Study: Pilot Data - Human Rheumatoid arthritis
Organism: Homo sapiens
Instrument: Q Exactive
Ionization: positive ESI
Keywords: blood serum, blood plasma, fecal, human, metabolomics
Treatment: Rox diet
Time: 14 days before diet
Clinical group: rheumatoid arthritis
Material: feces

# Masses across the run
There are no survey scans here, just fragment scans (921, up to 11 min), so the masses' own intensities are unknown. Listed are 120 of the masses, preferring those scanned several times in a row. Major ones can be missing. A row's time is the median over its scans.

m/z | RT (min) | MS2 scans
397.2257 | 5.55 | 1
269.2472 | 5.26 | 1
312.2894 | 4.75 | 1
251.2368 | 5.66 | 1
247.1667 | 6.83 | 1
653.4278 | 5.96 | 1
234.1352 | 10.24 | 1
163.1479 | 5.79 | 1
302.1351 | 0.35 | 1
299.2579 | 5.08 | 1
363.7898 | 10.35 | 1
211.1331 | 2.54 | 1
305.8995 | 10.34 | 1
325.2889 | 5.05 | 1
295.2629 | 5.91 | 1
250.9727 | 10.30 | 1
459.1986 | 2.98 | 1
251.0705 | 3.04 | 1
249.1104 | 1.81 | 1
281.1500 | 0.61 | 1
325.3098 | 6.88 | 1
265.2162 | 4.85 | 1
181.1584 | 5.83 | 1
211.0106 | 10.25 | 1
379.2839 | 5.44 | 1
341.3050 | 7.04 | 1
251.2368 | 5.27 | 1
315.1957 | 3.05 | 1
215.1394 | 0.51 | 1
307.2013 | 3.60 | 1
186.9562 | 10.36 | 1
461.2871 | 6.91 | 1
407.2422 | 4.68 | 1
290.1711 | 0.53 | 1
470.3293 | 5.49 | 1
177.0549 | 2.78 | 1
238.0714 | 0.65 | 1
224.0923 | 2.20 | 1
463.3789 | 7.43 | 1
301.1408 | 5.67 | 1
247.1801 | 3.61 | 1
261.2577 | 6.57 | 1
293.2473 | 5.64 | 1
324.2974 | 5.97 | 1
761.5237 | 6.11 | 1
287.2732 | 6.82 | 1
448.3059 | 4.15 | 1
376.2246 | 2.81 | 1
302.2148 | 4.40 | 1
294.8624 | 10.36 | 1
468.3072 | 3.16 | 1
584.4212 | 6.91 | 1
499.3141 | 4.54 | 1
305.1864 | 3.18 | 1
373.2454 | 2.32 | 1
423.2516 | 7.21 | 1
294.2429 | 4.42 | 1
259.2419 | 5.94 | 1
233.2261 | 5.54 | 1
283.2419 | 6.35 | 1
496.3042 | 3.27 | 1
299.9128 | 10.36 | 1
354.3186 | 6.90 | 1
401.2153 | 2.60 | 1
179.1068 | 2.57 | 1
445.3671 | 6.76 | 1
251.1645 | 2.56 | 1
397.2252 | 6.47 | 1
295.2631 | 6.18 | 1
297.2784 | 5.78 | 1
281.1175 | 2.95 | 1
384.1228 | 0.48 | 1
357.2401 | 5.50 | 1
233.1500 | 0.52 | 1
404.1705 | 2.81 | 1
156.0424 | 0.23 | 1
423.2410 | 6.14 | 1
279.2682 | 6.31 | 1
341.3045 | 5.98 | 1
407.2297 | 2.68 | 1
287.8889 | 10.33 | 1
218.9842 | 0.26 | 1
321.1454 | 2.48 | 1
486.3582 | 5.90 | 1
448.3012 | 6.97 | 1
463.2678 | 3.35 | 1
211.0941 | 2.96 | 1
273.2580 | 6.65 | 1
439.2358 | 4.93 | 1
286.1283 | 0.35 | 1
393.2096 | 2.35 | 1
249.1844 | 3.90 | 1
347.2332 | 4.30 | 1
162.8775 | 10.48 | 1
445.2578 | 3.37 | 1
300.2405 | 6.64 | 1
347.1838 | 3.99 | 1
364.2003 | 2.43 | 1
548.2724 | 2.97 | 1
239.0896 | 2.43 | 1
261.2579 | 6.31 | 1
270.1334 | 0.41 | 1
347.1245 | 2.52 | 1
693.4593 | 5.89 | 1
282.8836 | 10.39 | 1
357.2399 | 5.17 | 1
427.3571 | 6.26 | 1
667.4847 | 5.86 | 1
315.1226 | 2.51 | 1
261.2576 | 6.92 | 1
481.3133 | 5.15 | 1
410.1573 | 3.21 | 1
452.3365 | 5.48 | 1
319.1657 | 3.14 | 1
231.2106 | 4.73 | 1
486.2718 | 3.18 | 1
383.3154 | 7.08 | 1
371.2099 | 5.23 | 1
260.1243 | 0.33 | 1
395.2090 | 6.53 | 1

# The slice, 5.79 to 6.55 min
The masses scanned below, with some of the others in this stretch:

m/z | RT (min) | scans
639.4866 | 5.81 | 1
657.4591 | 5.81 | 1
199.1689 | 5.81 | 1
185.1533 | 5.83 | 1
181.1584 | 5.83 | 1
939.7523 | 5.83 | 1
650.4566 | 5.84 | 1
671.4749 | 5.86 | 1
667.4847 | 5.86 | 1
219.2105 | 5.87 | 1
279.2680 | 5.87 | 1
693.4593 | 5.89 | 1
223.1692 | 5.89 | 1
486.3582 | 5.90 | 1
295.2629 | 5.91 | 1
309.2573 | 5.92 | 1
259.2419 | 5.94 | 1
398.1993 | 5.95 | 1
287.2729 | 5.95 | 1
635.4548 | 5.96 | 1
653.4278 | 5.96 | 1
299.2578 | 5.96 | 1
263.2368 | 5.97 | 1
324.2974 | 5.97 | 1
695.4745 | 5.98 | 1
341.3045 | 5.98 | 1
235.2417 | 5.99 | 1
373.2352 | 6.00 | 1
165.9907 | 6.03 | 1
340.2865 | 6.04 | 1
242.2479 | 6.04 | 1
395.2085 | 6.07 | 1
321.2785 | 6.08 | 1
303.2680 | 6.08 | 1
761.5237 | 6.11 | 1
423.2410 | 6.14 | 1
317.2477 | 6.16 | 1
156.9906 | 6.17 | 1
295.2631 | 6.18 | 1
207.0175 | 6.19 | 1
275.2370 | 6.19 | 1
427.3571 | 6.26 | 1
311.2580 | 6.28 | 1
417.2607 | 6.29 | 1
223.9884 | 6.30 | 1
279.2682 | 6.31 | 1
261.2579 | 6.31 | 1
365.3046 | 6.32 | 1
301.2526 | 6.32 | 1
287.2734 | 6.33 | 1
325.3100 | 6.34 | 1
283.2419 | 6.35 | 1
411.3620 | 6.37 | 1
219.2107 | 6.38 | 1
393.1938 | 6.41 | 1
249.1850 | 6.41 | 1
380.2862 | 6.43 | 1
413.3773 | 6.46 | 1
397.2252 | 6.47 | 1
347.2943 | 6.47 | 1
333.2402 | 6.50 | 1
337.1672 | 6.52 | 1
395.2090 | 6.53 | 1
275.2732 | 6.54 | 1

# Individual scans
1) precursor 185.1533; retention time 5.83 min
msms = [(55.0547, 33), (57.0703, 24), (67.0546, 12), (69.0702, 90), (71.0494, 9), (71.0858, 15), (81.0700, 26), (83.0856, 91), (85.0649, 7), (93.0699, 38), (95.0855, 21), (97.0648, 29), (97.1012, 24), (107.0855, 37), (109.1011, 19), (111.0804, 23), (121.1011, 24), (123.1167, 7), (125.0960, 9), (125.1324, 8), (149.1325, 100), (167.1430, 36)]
[M+H]+ of C11H20O2; probably delta-Undecalactone, CCCCCCC1CCCC(=O)O1 or a near isomer. Estimated probability 0.80.
Annotated peaks:
- 167.1430: C11H19O+
- 149.1325: C11H17+
- 125.1324: C9H17+
- 125.0960: C8H13O+
- 123.1167: C9H15+
- 121.1011: C9H13+
- 111.0804: C7H11O+
- 109.1011: C8H13+
- 107.0855: C8H11+
- 97.1012: C7H13+
- 97.0648: C6H9O+
- 95.0855: C7H11+
- 93.0699: C7H9+
- 85.0649: C5H9O+
- 83.0856: C6H11+
- 81.0700: C6H9+
- 71.0858: C5H11+
- 71.0494: C4H7O+
- 69.0702: C5H9+
- 67.0546: C5H7+
- 57.0703: C4H9+
- 55.0547: C4H7+
Possible structures (probability):
- delta-Undecalactone, CCCCCCC1CCCC(=O)O1 as [M+H]+, p=0.24
- 11-hydroxyundecanoic acid, O=C(O)CCCCCCCCCCO as [M+H-H2O]+, p=0.06
- CCCCCCC1(C)CCC(=O)O1 as [M+H]+, p=0.04
- something else, p=0.66

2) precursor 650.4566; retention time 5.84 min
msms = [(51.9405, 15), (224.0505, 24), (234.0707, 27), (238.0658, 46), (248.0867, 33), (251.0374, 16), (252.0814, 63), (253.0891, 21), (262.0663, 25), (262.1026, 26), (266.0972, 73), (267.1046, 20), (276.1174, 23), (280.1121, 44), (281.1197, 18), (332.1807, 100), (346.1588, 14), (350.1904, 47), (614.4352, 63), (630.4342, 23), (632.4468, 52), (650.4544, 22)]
Losses from the precursor: H2O to 632.4468, 2 H2O to 614.4352. No formula scored well. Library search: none.

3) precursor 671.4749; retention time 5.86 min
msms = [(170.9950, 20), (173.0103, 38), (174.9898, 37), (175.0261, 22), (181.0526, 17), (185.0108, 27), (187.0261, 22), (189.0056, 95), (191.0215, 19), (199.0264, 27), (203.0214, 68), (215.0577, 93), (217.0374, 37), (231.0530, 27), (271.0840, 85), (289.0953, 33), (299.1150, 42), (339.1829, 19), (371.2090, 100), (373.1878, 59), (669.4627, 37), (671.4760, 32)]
Ranked ion formulas (unconfirmed): C36H68N2O7P+ 0.13. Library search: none.

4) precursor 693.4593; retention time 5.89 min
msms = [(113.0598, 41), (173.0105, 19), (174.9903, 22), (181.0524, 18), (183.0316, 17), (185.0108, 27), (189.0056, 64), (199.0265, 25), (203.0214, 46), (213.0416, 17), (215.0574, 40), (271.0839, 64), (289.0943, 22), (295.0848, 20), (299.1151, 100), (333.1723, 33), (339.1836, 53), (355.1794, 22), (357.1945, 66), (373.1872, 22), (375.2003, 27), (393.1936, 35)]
Small ions: 113.0598 C6H9O2+. No formula scored well. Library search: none.

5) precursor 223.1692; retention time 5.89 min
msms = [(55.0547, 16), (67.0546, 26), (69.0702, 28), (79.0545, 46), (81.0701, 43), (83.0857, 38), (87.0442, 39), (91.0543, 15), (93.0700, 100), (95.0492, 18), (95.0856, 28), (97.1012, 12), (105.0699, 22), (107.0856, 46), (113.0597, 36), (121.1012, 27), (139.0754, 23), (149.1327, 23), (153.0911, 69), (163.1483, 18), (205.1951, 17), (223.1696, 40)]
Tentatively the lipid FA 14:3 (C14H22O2, [M+H]+). Estimated probability 0.66.
Annotated peaks:
- 223.1696: C14H23O2+ (precursor)
- 163.1483: C12H19+
- 153.0911: C9H13O2+
- 149.1327: C11H17+
- 139.0754: C8H11O2+
- 121.1012: C9H13+
- 113.0597: C6H9O2+
- 107.0856: C8H11+
- 105.0699: C8H9+
- 97.1012: C7H13+
- 95.0856: C7H11+
- 95.0492: C6H7O+
- 93.0700: C7H9+
- 91.0543: C7H7+
- 87.0442: C4H7O2+
- 83.0857: C6H11+
- 81.0701: C6H9+
- 79.0545: C6H7+
- 69.0702: C5H9+
- 67.0546: C5H7+
- 55.0547: C4H7+

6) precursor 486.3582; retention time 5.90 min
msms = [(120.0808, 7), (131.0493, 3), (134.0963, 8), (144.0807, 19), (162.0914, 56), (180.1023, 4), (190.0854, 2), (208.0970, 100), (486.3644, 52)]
Ranked ion formulas (unconfirmed): C30H48NO4+ 0.89. Under C30H48NO4+: peaks explained: 208.0970 C11H14NO3+, 180.1023 C10H14NO2+, 162.0914 C10H12NO+, 144.0807 C10H10N+, 134.0963 C9H12N+, 120.0808 C8H10N+. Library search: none.

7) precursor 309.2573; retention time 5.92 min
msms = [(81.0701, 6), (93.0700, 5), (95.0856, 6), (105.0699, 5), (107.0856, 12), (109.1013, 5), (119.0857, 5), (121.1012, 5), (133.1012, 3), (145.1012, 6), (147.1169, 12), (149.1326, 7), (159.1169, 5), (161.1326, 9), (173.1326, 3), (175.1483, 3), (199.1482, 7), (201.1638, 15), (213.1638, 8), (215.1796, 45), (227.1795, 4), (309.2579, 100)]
Tentative composition C23H33+. Estimated probability 0.78.
Annotated peaks:
- 309.2579: C23H33+ (precursor)
- 227.1795: C17H23+
- 215.1796: C16H23+
- 213.1638: C16H21+
- 201.1638: C15H21+
- 199.1482: C15H19+
- 175.1483: C13H19+
- 173.1326: C13H17+
- 161.1326: C12H17+
- 159.1169: C12H15+
- 149.1326: C11H17+
- 147.1169: C11H15+
- 145.1012: C11H13+
- 133.1012: C10H13+
- 121.1012: C9H13+
- 119.0857: C9H11+
- 109.1013: C8H13+
- 107.0856: C8H11+
- 105.0699: C8H9+
- 95.0856: C7H11+
- 93.0700: C7H9+
- 81.0701: C6H9+

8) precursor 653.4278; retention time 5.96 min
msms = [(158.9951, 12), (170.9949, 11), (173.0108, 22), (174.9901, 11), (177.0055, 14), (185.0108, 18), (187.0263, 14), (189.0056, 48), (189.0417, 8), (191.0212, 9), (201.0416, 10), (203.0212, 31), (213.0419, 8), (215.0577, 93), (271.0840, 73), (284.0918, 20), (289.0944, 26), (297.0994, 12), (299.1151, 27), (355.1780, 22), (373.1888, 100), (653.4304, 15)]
Ranked ion formulas (unconfirmed): C35H62N2O7P+ 0.24. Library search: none.

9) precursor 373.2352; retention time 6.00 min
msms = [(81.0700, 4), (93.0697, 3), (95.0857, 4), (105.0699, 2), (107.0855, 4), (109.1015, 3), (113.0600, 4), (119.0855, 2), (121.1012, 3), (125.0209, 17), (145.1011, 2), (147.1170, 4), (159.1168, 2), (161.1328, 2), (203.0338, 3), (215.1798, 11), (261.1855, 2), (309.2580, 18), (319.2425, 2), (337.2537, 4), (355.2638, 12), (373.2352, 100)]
Tentative composition C21H34NaO4+. A better scan would help confirm this. Estimated probability 0.82.
Annotated peaks:
- 373.2352: C21H34NaO4+ (precursor)
- 261.1855: C17H25O2+
- 215.1798: C16H23+
- 161.1328: C12H17+
- 159.1168: C12H15+
- 147.1170: C11H15+
- 145.1011: C11H13+
- 125.0209: C4H6NaO3+
- 121.1012: C9H13+
- 119.0855: C9H11+
- 113.0600: C6H9O2+
- 109.1015: C8H13+
- 107.0855: C8H11+
- 105.0699: C8H9+
- 95.0857: C7H11+
- 93.0697: C7H9+
- 81.0700: C6H9+

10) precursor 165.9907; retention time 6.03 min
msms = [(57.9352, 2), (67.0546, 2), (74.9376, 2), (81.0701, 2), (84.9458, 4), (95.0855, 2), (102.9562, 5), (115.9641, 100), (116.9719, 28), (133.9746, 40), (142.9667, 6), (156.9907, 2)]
Reads as inorganic or metal-containing ion. Estimated probability 0.80.

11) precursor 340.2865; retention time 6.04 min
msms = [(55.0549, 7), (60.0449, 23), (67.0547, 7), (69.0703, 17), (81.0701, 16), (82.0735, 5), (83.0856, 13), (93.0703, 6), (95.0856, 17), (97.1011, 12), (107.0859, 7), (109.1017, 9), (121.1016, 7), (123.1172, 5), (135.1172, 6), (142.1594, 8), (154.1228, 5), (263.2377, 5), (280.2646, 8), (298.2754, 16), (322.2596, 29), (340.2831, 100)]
Losses from the precursor: C2H2O to 298.2754, C2H4O2 to 280.2646. Small ions: 154.1228 C9H16NO+, 142.1594 C9H20N+, 135.1172 C10H15+, 123.1172 C9H15+, 121.1016 C9H13+, 109.1017 C8H13+, 107.0859 C8H11+, 97.1011 C7H13+, 95.0856 C7H11+, 93.0703 C7H9+, 83.0856 C6H11+, 81.0701 C6H9+, 69.0703 C5H9+, 67.0547 C5H7+, 60.0449 C2H6NO+. No formula scored well. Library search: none.

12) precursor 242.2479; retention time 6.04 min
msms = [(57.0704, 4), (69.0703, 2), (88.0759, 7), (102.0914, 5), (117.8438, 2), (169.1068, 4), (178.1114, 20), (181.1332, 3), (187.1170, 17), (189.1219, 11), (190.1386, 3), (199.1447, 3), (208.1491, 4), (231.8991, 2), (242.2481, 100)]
The ion is C15H32NO+. A better scan would help confirm this.

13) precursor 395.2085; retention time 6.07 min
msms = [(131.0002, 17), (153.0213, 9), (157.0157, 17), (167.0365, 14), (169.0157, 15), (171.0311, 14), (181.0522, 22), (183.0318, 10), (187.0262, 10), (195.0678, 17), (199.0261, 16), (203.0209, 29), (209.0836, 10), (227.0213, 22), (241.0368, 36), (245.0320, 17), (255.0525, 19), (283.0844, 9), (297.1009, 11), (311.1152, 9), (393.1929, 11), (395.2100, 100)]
Reads as metal adduct ion. Estimated probability 0.73.

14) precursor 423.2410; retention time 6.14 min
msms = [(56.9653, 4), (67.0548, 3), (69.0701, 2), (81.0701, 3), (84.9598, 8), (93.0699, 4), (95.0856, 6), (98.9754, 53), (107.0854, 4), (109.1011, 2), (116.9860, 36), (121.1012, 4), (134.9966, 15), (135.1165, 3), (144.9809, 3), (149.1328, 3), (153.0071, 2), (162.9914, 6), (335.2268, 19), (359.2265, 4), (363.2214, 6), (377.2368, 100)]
Losses from the precursor: CH2O2 to 377.2368. Small ions: 95.0856 C7H11+. No formula scored well. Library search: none.

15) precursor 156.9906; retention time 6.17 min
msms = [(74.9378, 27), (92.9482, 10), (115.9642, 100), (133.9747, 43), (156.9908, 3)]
Reads as inorganic or metal-containing ion. Estimated probability 0.80.

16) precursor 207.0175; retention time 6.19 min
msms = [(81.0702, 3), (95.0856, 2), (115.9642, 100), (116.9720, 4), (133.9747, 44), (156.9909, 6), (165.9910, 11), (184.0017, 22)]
Reads as inorganic or metal-containing ion. A better scan would help confirm this. Estimated probability 0.78.

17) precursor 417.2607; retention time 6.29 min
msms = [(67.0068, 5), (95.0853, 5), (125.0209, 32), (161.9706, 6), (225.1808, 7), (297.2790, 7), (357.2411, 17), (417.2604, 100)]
Tentative composition C23H38NaO5+. Estimated probability 0.84.
Annotated peaks:
- 417.2604: C23H38NaO5+ (precursor)
- 357.2411: C21H34NaO3+
- 297.2790: C19H37O2+
- 125.0209: C4H6NaO3+
- 95.0853: C7H11+
Possible structures for C23H38O5 [M+Na]+ (probability):
- COC1CC2(CCC3(O2)C(C)CC(OC(C)=O)C2C(C)(C)CCCC23C)CO1, p=0.08
- CC(=O)OCC=C(C)CCC1OC1(CO)CCCC(C)C(=O)C=C(C)C(C)C, p=0.08
- COC(=O)CC(C)CCC1(C)C(C)CCC2(C)C1CC(OC(C)=O)C1OC12C (in silico), p=0.03
- something else, p=0.81

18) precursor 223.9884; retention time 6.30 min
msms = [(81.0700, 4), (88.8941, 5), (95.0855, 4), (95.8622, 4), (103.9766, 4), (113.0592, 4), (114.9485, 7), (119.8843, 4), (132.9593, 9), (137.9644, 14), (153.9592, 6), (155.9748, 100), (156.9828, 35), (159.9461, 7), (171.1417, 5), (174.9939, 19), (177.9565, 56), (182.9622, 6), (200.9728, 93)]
Reads as inorganic or metal-containing ion. Estimated probability 0.80.

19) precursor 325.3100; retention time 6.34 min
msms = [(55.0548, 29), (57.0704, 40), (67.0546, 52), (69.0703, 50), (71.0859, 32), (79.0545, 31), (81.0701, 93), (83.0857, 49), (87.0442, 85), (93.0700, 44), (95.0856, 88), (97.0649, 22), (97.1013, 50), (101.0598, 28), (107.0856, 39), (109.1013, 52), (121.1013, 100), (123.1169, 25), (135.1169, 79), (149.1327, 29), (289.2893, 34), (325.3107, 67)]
Tentatively the lipid FA 21:1 (C21H40O2, [M+H]+). Estimated probability 0.68.
Annotated peaks:
- 325.3107: C21H41O2+ (precursor)
- 289.2893: C21H37+
- 149.1327: C11H17+
- 135.1169: C10H15+
- 123.1169: C9H15+
- 121.1013: C9H13+
- 109.1013: C8H13+
- 107.0856: C8H11+
- 101.0598: C5H9O2+
- 97.1013: C7H13+
- 97.0649: C6H9O+
- 95.0856: C7H11+
- 93.0700: C7H9+
- 87.0442: C4H7O2+
- 83.0857: C6H11+
- 81.0701: C6H9+
- 79.0545: C6H7+
- 71.0859: C5H11+
- 69.0703: C5H9+
- 67.0546: C5H7+
- 57.0704: C4H9+
- 55.0548: C4H7+

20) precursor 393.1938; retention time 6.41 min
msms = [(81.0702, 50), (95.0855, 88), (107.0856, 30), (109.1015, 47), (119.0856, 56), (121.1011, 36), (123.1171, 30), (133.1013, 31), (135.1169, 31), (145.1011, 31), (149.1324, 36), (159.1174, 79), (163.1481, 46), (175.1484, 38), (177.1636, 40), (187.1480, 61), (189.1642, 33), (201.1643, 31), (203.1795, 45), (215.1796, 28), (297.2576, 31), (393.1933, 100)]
Small ions: 163.1481 C12H19+, 159.1174 C12H15+, 149.1324 C11H17+, 145.1011 C11H13+, 135.1169 C10H15+, 133.1013 C10H13+, 123.1171 C9H15+, 121.1011 C9H13+, 119.0856 C9H11+, 109.1015 C8H13+, 107.0856 C8H11+, 95.0855 C7H11+, 81.0702 C6H9+. Ranked ion formulas (unconfirmed): C18H33O7S+ 0.18. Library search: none.

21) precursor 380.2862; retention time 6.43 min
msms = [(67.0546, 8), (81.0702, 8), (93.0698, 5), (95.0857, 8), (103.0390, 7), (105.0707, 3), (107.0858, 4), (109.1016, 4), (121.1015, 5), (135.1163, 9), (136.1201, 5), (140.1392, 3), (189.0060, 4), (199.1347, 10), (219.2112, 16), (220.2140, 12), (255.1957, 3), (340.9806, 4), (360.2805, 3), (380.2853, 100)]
Losses from the precursor: HF to 360.2805. Small ions: 121.1015 C9H13+, 109.1016 C8H13+, 107.0858 C8H11+, 103.0390 C4H7O3+, 95.0857 C7H11+, 93.0698 C7H9+, 81.0702 C6H9+, 67.0546 C5H7+. No formula scored well. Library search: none.

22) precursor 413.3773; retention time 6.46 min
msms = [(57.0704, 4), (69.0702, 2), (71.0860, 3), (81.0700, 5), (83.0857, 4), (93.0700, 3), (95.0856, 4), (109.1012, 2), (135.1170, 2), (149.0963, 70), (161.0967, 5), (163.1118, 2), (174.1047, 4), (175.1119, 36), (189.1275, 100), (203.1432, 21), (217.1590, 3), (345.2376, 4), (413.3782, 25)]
Tentatively alpha-Tocopherol, Cc1c(C)c2c(c(C)c1O)CCC(C)(CCCC(C)CCCC(C)CCCC(C)C)O2 or a related isomer (C29H50O2, [M+H-H2O]+). Estimated probability 0.61. Class: Prenol lipids.
Annotated peaks:
- 413.3782: C29H49O+ (precursor)
- 203.1432: C14H19O+
- 189.1275: C13H17O+
- 175.1119: C12H15O+
- 161.0967: C11H13O+
- 149.0963: C10H13O+
- 81.0700: C6H9+
- 57.0704: C4H9+

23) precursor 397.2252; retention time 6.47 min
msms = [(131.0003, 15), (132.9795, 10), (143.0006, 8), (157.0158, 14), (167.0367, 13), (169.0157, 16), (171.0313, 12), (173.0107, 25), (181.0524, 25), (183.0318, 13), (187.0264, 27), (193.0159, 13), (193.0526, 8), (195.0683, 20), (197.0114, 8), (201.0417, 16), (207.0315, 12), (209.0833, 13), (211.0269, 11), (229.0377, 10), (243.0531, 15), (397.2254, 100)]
Reads as calcium adduct ion (CaC18H35N3O4+). Estimated probability 0.57.

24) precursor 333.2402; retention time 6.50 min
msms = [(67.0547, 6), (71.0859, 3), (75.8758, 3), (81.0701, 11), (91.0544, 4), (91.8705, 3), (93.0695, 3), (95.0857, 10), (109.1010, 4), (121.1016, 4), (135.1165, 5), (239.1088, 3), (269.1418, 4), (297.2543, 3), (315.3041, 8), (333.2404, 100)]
Tentatively the lipid FA 18:2;O methyl ester (C19H34O3, [M+Na]+). Another ion of the same compound would help confirm this. Estimated probability 0.60.
Annotated peaks:
- 333.2404: C19H34NaO3+ (precursor)
- 135.1165: C10H15+
- 121.1016: C9H13+
- 109.1010: C8H13+
- 95.0857: C7H11+
- 93.0695: C7H9+
- 91.0544: C7H7+
- 81.0701: C6H9+
- 71.0859: C5H11+
- 67.0547: C5H7+

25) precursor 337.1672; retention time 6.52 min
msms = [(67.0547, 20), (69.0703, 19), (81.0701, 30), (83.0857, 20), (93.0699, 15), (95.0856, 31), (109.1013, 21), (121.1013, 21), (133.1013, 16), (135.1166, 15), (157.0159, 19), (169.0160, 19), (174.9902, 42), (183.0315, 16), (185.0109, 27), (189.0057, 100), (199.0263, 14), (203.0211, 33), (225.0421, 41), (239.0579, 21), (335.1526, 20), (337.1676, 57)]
Reads as metal adduct ion. A better scan would help confirm this. Estimated probability 0.86.

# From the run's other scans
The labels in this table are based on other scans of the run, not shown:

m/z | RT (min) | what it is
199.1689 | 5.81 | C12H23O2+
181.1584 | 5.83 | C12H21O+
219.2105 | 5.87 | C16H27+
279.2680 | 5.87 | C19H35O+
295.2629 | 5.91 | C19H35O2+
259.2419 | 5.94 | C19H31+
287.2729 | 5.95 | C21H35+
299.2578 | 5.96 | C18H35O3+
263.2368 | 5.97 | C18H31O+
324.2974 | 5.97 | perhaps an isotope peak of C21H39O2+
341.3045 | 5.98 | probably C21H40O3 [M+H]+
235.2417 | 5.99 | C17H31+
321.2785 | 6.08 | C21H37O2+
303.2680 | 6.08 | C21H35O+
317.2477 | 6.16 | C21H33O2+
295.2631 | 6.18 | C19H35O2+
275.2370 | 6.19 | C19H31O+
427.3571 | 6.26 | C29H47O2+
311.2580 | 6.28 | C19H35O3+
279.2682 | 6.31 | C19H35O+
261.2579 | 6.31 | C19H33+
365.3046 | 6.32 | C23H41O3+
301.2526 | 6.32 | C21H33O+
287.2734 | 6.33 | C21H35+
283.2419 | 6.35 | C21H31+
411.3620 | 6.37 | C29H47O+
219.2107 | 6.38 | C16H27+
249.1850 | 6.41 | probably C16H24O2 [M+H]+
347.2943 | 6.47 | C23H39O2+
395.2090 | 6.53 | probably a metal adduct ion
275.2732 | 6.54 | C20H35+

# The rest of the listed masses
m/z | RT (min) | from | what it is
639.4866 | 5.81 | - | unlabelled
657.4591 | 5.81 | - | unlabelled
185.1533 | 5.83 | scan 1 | likely delta-Undecalactone or an isomer, C11H20O2 [M+H]+
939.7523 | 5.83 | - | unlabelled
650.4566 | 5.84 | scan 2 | unlabelled
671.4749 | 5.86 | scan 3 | unlabelled
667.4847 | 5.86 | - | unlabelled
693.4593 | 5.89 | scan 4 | unlabelled
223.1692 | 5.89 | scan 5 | tentatively FA 14:3, C14H22O2 [M+H]+
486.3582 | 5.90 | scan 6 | unlabelled
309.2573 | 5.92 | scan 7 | tentatively C23H33+
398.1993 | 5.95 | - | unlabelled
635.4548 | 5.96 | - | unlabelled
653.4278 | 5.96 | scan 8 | unlabelled
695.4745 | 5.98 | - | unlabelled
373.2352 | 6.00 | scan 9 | tentatively C21H34NaO4+
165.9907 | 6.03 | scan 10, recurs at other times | probably an inorganic or metal-containing ion (perhaps background, or a peak's tail)
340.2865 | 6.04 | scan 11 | unlabelled
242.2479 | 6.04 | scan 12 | probably C15H32NO+
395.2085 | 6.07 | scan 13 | probably a metal adduct ion
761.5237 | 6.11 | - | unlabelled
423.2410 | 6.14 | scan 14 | unlabelled
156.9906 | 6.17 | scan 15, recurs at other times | probably an inorganic or metal-containing ion (perhaps background, or a peak's tail)
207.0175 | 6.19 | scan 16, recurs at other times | probably an inorganic or metal-containing ion (perhaps background, or a peak's tail)
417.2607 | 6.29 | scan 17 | tentatively C23H38NaO5+
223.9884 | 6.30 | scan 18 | probably an inorganic or metal-containing ion
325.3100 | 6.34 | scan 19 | tentatively FA 21:1, C21H40O2 [M+H]+
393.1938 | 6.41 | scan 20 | unlabelled
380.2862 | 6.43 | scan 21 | unlabelled
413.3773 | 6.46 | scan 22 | tentatively alpha-Tocopherol or an isomer, C29H50O2 [M+H-H2O]+
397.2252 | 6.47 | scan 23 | probably a calcium adduct ion
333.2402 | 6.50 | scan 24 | tentatively FA 18:2;O methyl ester, C19H34O3 [M+Na]+
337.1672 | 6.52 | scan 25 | probably a metal adduct ion